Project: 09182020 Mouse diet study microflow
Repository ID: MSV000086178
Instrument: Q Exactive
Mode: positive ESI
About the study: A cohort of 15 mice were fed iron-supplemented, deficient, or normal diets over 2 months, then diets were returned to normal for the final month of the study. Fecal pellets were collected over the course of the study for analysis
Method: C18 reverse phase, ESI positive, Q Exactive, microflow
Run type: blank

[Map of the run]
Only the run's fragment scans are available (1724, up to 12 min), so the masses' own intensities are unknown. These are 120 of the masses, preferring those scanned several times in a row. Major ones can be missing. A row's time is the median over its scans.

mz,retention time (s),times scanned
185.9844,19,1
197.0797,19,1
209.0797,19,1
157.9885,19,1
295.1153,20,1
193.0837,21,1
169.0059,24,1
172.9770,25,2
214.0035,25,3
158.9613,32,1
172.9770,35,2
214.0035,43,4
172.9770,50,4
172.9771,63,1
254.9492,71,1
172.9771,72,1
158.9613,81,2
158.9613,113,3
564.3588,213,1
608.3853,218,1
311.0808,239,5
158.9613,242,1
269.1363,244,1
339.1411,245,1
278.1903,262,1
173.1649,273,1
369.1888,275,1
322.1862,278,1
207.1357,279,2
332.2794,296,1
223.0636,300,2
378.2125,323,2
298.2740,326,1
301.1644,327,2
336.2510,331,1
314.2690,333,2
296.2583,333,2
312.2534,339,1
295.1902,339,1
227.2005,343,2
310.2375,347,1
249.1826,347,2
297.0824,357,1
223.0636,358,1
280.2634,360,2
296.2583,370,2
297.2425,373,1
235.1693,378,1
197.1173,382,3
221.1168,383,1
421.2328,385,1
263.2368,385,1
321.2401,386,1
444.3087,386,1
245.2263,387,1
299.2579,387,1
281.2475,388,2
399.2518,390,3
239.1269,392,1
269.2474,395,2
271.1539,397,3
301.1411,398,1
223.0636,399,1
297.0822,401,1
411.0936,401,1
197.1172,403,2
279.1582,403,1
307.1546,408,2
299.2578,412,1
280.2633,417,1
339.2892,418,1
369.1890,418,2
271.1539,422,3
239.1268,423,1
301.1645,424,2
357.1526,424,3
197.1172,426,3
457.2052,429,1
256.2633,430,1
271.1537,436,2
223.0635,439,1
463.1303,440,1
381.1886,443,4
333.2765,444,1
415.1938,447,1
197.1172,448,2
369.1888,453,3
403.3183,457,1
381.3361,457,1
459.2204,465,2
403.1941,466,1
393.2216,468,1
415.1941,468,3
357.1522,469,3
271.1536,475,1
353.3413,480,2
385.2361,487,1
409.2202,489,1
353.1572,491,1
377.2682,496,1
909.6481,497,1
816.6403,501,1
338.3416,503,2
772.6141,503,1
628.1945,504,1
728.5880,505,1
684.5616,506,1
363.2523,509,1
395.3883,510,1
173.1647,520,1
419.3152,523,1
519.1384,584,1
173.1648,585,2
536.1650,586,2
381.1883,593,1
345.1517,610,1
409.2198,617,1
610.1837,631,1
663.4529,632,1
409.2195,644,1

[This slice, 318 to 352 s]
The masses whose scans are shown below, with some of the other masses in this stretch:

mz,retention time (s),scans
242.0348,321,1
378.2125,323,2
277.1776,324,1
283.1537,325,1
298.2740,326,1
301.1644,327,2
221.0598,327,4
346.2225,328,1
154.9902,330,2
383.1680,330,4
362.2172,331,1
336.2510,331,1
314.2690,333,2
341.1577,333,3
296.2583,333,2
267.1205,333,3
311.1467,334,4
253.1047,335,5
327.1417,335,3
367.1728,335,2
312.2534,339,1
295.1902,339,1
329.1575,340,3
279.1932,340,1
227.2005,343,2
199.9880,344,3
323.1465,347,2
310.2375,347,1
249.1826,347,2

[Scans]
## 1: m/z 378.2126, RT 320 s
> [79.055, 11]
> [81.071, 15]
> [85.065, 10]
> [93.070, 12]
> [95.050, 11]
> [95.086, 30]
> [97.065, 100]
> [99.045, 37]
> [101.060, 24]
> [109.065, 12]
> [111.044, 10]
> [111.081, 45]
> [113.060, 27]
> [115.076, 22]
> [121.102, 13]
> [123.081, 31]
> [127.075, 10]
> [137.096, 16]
The ion is C17H32NO8+. Estimated probability 0.95.
Possible structures for C17H28O8 [M+NH4]+ (probability):
C(OCC(COCC1CO1)(COCC1CO1)COCC1CO1)C1CO1 (0.25)
none of these (0.75)
Fragment ions:
79.055 = C6H7+
81.071 = C6H9+
85.065 = C5H9O+
93.070 = C7H9+
95.050 = C6H7O+
95.086 = C7H11+
97.065 = C6H9O+
99.045 = C5H7O2+
101.060 = C5H9O2+
109.065 = C7H9O+
111.044 = C6H7O2+
111.081 = C7H11O+
113.060 = C6H9O2+
115.076 = C6H11O2+
127.075 = C7H11O2+

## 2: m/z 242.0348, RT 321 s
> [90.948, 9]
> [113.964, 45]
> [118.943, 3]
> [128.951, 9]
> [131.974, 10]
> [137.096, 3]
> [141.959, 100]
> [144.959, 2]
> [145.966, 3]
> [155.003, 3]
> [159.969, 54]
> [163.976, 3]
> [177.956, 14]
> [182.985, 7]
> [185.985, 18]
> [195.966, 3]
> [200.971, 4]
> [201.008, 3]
Reads as inorganic or metal-containing ion. Estimated probability 0.80.

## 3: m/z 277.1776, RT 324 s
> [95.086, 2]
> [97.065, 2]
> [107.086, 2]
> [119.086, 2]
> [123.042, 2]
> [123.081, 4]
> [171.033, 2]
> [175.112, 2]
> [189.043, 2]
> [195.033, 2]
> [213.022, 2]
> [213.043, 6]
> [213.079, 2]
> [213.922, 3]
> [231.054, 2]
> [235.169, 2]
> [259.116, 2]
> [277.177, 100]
The ion is C15H26NaO3+. This ion alone may not settle the call.

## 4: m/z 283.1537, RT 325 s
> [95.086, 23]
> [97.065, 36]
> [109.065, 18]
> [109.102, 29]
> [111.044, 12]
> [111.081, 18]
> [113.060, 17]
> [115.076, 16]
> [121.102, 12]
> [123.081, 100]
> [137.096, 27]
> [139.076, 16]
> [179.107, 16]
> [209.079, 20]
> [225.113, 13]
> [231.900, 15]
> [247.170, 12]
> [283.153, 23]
The ion is C15H23O5+. Estimated probability 1.00.
Fragment ions:
95.086 = C7H11+
97.065 = C6H9O+
109.065 = C7H9O+
109.102 = C8H13+
111.044 = C6H7O2+
111.081 = C7H11O+
113.060 = C6H9O2+
115.076 = C6H11O2+
139.076 = C8H11O2+
179.107 = C11H15O2+
225.113 = C12H17O4+ (loss of C3H6O)
283.153 = C15H23O5+ precursor

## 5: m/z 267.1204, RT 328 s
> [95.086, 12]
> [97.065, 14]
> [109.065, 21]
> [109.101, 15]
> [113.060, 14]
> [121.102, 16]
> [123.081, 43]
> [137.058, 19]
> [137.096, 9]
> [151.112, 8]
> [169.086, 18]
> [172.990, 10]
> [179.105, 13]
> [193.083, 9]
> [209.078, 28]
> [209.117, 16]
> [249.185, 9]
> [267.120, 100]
Ion C12H20NaO5+, likely [M+Na]+ of C12H20O5; structure open. Estimated probability 0.79.
Fragment ions:
95.086 = C7H11+
97.065 = C6H9O+
109.065 = C7H9O+
109.101 = C8H13+
113.060 = C6H9O2+
151.112 = C10H15O+
169.086 = C9H13O3+ (loss of C3H7NaO2)
179.105 = C9H16NaO2+ (loss of C3H4O3)
209.078 = C9H14NaO4+ (loss of C3H6O)
209.117 = C12H17O3+
267.120 = C12H20NaO5+ precursor

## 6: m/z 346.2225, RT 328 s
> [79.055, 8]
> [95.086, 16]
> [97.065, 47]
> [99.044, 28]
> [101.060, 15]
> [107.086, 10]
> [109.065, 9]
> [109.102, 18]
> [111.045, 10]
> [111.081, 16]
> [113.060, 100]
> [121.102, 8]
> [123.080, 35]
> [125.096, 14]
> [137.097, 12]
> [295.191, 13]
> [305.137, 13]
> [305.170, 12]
Ion C17H32NO6+, likely [M+NH4]+ of C17H28O6; structure open. Estimated probability 0.87.
Fragment ions:
79.055 = C6H7+
95.086 = C7H11+
97.065 = C6H9O+
99.044 = C5H7O2+
101.060 = C5H9O2+
107.086 = C8H11+
109.065 = C7H9O+
109.102 = C8H13+
111.045 = C6H7O2+
111.081 = C7H11O+
113.060 = C6H9O2+
125.096 = C8H13O+

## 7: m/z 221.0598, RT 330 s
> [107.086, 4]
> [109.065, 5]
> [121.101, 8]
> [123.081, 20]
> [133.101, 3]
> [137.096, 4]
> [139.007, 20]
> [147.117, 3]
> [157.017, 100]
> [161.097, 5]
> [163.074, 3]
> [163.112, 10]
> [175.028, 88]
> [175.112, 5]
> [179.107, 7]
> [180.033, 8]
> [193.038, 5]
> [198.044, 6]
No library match. No formula scored well.

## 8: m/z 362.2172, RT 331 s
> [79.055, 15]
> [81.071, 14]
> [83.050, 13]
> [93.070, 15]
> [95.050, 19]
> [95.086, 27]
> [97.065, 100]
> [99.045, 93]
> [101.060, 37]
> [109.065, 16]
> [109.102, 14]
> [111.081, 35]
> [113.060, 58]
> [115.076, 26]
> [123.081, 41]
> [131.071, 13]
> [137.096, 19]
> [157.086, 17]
Ion C17H32NO7+, likely [M+NH4]+ of C17H28O7; structure open. Estimated probability 0.83.
Fragment ions:
79.055 = C6H7+
81.071 = C6H9+
83.050 = C5H7O+
93.070 = C7H9+
95.050 = C6H7O+
95.086 = C7H11+
97.065 = C6H9O+
99.045 = C5H7O2+
101.060 = C5H9O2+
109.065 = C7H9O+
109.102 = C8H13+
111.081 = C7H11O+
113.060 = C6H9O2+
115.076 = C6H11O2+
131.071 = C6H11O3+
157.086 = C8H13O3+

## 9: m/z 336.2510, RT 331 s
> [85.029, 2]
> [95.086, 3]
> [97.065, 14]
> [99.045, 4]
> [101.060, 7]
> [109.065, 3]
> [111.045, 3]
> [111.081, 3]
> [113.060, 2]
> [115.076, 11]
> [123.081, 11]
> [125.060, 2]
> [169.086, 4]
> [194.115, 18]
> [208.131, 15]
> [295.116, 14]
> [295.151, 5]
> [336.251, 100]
Best ion formula, uncertain: C18H35NNaO3+. A better scan would help confirm this. Estimated probability 0.88.
Fragment ions:
85.029 = C4H5O2+
95.086 = C7H11+
97.065 = C6H9O+
99.045 = C5H7O2+
101.060 = C5H9O2+
109.065 = C7H9O+
111.045 = C6H7O2+
111.081 = C7H11O+
113.060 = C6H9O2+
115.076 = C6H11O2+
125.060 = C7H9O2+
169.086 = C9H13O3+
194.115 = C9H17NNaO2+
208.131 = C10H19NNaO2+
336.251 = C18H35NNaO3+ precursor

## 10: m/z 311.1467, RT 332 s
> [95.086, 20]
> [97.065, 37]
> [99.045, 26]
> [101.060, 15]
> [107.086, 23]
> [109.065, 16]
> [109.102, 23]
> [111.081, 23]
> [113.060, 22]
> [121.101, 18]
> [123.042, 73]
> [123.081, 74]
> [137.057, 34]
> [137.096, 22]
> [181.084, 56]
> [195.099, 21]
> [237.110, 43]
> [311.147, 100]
Best ion formula, uncertain: C14H24NaO6+. Estimated probability 0.71.
Fragment ions:
95.086 = C7H11+
97.065 = C6H9O+
99.045 = C5H7O2+
101.060 = C5H9O2+
107.086 = C8H11+
109.065 = C7H9O+
109.102 = C8H13+
111.081 = C7H11O+
113.060 = C6H9O2+
181.084 = C8H14NaO3+
195.099 = C9H16NaO3+
237.110 = C11H18NaO4+ (loss of C3H6O2)
311.147 = C14H24NaO6+ precursor

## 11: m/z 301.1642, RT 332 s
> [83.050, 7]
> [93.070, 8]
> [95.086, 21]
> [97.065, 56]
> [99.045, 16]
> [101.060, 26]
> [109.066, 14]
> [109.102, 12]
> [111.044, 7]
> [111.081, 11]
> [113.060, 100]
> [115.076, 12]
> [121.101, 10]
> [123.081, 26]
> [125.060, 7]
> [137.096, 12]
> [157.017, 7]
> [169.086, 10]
Best ion formula, uncertain: C15H25O6+. Estimated probability 0.82.
Fragment ions:
83.050 = C5H7O+
93.070 = C7H9+
95.086 = C7H11+
97.065 = C6H9O+
99.045 = C5H7O2+
101.060 = C5H9O2+
109.066 = C7H9O+
109.102 = C8H13+
111.044 = C6H7O2+
111.081 = C7H11O+
113.060 = C6H9O2+
115.076 = C6H11O2+
125.060 = C7H9O2+
169.086 = C9H13O3+

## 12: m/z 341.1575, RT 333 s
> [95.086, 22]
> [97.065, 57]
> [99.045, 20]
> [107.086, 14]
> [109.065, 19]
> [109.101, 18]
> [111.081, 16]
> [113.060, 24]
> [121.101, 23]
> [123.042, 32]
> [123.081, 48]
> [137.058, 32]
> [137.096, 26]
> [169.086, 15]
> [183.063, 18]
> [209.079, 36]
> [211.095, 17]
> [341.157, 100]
Ion C15H26NaO7+, likely [M+Na]+ of C15H26O7; structure open. Estimated probability 0.74.
Fragment ions:
95.086 = C7H11+
97.065 = C6H9O+
99.045 = C5H7O2+
107.086 = C8H11+
109.065 = C7H9O+
109.101 = C8H13+
111.081 = C7H11O+
113.060 = C6H9O2+
169.086 = C9H13O3+
183.063 = C7H12NaO4+
209.079 = C9H14NaO4+
211.095 = C9H16NaO4+
341.157 = C15H26NaO7+ precursor

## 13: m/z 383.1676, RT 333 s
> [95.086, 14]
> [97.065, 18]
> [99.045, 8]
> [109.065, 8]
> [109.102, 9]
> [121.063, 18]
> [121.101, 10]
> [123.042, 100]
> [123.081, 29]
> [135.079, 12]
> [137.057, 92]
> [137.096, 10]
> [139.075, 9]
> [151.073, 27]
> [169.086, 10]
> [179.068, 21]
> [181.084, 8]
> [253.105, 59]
Best ion formula, uncertain: C17H28NaO8+. Estimated probability 0.76.
Fragment ions:
95.086 = C7H11+
97.065 = C6H9O+
99.045 = C5H7O2+
109.065 = C7H9O+
109.102 = C8H13+
121.063 = C6H10NaO+
135.079 = C7H12NaO+
139.075 = C8H11O2+
151.073 = C7H12NaO2+
169.086 = C9H13O3+
179.068 = C8H12NaO3+
181.084 = C8H14NaO3+
253.105 = C11H18NaO5+

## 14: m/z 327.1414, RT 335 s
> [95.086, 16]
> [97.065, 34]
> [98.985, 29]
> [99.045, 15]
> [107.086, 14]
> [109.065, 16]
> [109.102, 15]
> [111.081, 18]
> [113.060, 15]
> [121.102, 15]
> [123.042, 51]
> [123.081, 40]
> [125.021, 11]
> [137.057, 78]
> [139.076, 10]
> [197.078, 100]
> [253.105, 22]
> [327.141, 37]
Ion C14H24NaO7+, likely [M+Na]+ of C14H24O7; structure open. Estimated probability 0.74.
Fragment ions:
95.086 = C7H11+
97.065 = C6H9O+
99.045 = C5H7O2+
107.086 = C8H11+
109.065 = C7H9O+
109.102 = C8H13+
111.081 = C7H11O+
113.060 = C6H9O2+
125.021 = C4H6NaO3+
139.076 = C8H11O2+
197.078 = C8H14NaO4+
253.105 = C11H18NaO5+ (loss of C3H6O2)
327.141 = C14H24NaO7+ precursor

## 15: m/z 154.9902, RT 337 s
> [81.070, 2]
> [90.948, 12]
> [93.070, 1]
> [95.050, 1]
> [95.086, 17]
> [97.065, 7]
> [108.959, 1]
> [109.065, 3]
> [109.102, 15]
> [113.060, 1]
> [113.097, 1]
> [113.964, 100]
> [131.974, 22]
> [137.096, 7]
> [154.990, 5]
Reads as iron adduct ion (FeC4H7N2O+). Estimated probability 0.92.

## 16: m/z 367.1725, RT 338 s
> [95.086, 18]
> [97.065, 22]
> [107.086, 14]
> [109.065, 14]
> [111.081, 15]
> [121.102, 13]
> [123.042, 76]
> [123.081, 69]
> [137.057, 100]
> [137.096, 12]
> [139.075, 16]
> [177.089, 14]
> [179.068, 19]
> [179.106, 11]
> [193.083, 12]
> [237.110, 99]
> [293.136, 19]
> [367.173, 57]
Best ion formula, uncertain: C17H28NaO7+. Estimated probability 0.76.
Fragment ions:
95.086 = C7H11+
97.065 = C6H9O+
107.086 = C8H11+
109.065 = C7H9O+
111.081 = C7H11O+
139.075 = C8H11O2+
177.089 = C9H14NaO2+
179.068 = C8H12NaO3+
179.106 = C9H16NaO2+
237.110 = C11H18NaO4+
293.136 = C14H22NaO5+ (loss of C3H6O2)
367.173 = C17H28NaO7+ precursor

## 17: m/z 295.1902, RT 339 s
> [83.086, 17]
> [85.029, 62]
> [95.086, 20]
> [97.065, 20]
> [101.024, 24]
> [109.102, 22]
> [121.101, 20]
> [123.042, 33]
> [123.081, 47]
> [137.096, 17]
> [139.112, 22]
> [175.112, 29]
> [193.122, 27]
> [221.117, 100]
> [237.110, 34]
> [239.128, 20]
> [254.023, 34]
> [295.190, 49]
The ion is C17H27O4+. A better scan would help confirm this. Estimated probability 0.97.
Fragment ions:
83.086 = C6H11+
85.029 = C4H5O2+
95.086 = C7H11+
97.065 = C6H9O+
101.024 = C4H5O3+
109.102 = C8H13+
139.112 = C9H15O+
175.112 = C12H15O+
193.122 = C12H17O2+
221.117 = C13H17O3+ (loss of C4H10O)
239.128 = C13H19O4+ (loss of C4H8)
295.190 = C17H27O4+ precursor

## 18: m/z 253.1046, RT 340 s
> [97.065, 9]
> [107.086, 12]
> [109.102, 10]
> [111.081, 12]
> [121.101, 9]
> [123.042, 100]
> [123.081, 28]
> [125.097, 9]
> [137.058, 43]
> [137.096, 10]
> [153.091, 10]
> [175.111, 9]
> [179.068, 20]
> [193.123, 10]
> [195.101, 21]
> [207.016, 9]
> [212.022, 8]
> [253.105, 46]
Best ion formula, uncertain: C11H18NaO5+. Estimated probability 0.56.
Fragment ions:
97.065 = C6H9O+
107.086 = C8H11+
109.102 = C8H13+
111.081 = C7H11O+
125.097 = C8H13O+
153.091 = C9H13O2+
179.068 = C8H12NaO3+ (loss of C3H6O2)
253.105 = C11H18NaO5+ precursor

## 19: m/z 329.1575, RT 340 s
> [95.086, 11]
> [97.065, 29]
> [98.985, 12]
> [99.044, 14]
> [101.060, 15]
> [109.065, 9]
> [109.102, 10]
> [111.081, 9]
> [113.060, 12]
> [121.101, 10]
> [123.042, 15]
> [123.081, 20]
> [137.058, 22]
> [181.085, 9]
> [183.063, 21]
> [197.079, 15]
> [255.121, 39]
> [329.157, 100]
Best ion formula, uncertain: C14H26NaO7+. This ion alone may not settle the call. Estimated probability 0.65.
Fragment ions:
95.086 = C7H11+
97.065 = C6H9O+
99.044 = C5H7O2+
101.060 = C5H9O2+
109.065 = C7H9O+
109.102 = C8H13+
111.081 = C7H11O+
113.060 = C6H9O2+
181.085 = C8H14NaO3+
183.063 = C7H12NaO4+
197.079 = C8H14NaO4+
255.121 = C11H20NaO5+ (loss of C3H6O2)
329.157 = C14H26NaO7+ precursor

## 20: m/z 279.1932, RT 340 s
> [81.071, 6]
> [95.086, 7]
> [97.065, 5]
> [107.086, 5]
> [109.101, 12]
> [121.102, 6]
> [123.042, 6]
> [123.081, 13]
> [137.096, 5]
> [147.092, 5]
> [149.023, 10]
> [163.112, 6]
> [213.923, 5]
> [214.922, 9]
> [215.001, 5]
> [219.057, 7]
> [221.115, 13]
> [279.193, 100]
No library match. No formula scored well. Fragments with one fitting formula: 109.101 C8H13+, 97.065 C6H9O+, 95.086 C7H11+, 81.071 C6H9+.

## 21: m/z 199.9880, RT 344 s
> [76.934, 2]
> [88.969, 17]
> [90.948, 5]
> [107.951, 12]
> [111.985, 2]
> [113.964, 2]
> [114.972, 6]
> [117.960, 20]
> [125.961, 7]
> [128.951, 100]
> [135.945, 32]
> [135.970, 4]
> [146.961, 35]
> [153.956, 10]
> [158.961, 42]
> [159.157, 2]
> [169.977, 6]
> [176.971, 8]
Reads as inorganic or metal-containing ion. Estimated probability 0.80.

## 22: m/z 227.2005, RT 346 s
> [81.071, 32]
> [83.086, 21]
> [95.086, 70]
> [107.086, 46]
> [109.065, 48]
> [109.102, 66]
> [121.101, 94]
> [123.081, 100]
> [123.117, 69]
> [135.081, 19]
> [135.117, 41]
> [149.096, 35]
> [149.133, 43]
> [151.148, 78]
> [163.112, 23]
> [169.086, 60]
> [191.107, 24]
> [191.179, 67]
Ion C14H27O2+, likely [M+H]+ of C14H26O2; structure open. Estimated probability 0.90.
Fragment ions:
81.071 = C6H9+
83.086 = C6H11+
95.086 = C7H11+
107.086 = C8H11+
109.065 = C7H9O+
109.102 = C8H13+
149.133 = C11H17+
151.148 = C11H19+ (loss of C3H8O2)
191.179 = C14H23+ (loss of 2 H2O)

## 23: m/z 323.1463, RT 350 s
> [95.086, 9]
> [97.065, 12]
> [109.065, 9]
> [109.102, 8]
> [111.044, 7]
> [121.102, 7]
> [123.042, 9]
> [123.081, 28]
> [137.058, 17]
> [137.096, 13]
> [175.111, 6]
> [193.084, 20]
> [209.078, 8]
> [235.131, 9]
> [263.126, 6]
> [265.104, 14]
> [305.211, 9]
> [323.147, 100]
Ion C15H24NaO6+, likely [M+Na]+ of C15H24O6; structure open. Estimated probability 0.88.
Fragment ions:
95.086 = C7H11+
97.065 = C6H9O+
109.065 = C7H9O+
109.102 = C8H13+
111.044 = C6H7O2+
193.084 = C9H14NaO3+
209.078 = C9H14NaO4+
235.131 = C12H20NaO3+ (loss of C3H4O3)
263.126 = C13H20NaO4+ (loss of C2H4O2)
323.147 = C15H24NaO6+ precursor

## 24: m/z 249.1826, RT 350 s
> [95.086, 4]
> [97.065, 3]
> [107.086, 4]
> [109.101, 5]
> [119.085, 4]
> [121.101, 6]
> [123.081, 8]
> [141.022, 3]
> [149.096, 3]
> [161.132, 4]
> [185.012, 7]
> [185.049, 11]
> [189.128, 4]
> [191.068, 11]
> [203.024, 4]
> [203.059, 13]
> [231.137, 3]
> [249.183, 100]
Comes out with scan 22, and together they fit one molecule, C14H26O2, as [M+H]+ there and [M+Na]+ here. That would make the ion C14H26NaO2+.

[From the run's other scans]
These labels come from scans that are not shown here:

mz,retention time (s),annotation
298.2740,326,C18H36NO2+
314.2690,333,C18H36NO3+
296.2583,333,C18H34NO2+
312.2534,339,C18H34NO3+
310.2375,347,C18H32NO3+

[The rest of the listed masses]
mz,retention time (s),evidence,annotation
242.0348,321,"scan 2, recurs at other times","probably an inorganic or metal-containing ion (perhaps background, or a peak's tail)"
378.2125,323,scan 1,C17H32NO8+
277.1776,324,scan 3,probably C15H26NaO3+
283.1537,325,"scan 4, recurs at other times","C15H23O5+ (perhaps background, or a peak's tail)"
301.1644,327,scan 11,tentatively C15H25O6+
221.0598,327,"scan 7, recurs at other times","unlabelled (perhaps background, or a peak's tail)"
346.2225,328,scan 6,probably C17H28O6 [M+NH4]+
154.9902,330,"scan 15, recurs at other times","probably an iron adduct ion (perhaps background, or a peak's tail)"
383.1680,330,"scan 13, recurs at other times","tentatively C17H28NaO8+ (perhaps background, or a peak's tail)"
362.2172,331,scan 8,probably C17H28O7 [M+NH4]+
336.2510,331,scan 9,tentatively C18H35NNaO3+
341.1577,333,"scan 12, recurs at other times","probably C15H26O7 [M+Na]+ (perhaps background, or a peak's tail)"
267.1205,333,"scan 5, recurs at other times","probably C12H20O5 [M+Na]+ (perhaps background, or a peak's tail)"
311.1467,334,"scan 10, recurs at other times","tentatively C14H24NaO6+ (perhaps background, or a peak's tail)"
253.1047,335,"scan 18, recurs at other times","tentatively C11H18NaO5+ (perhaps background, or a peak's tail)"
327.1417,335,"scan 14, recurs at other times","probably C14H24O7 [M+Na]+ (perhaps background, or a peak's tail)"
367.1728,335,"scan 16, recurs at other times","tentatively C17H28NaO7+ (perhaps background, or a peak's tail)"
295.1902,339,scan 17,probably C17H27O4+
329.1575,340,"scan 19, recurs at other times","tentatively C14H26NaO7+ (perhaps background, or a peak's tail)"
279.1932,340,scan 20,unlabelled
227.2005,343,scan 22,probably C14H26O2 [M+H]+
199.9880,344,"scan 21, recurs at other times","probably an inorganic or metal-containing ion (perhaps background, or a peak's tail)"
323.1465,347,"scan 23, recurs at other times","probably C15H24O6 [M+Na]+ (perhaps background, or a peak's tail)"
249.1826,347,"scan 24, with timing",probably [M+Na]+ of the molecule that gives 227.2005 (C14H26O2)

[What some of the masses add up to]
- At 343 s, 2 masses probably come from one molecule, C14H26O2: 227.2005 [M+H]+ and 249.1826 [M+Na]+.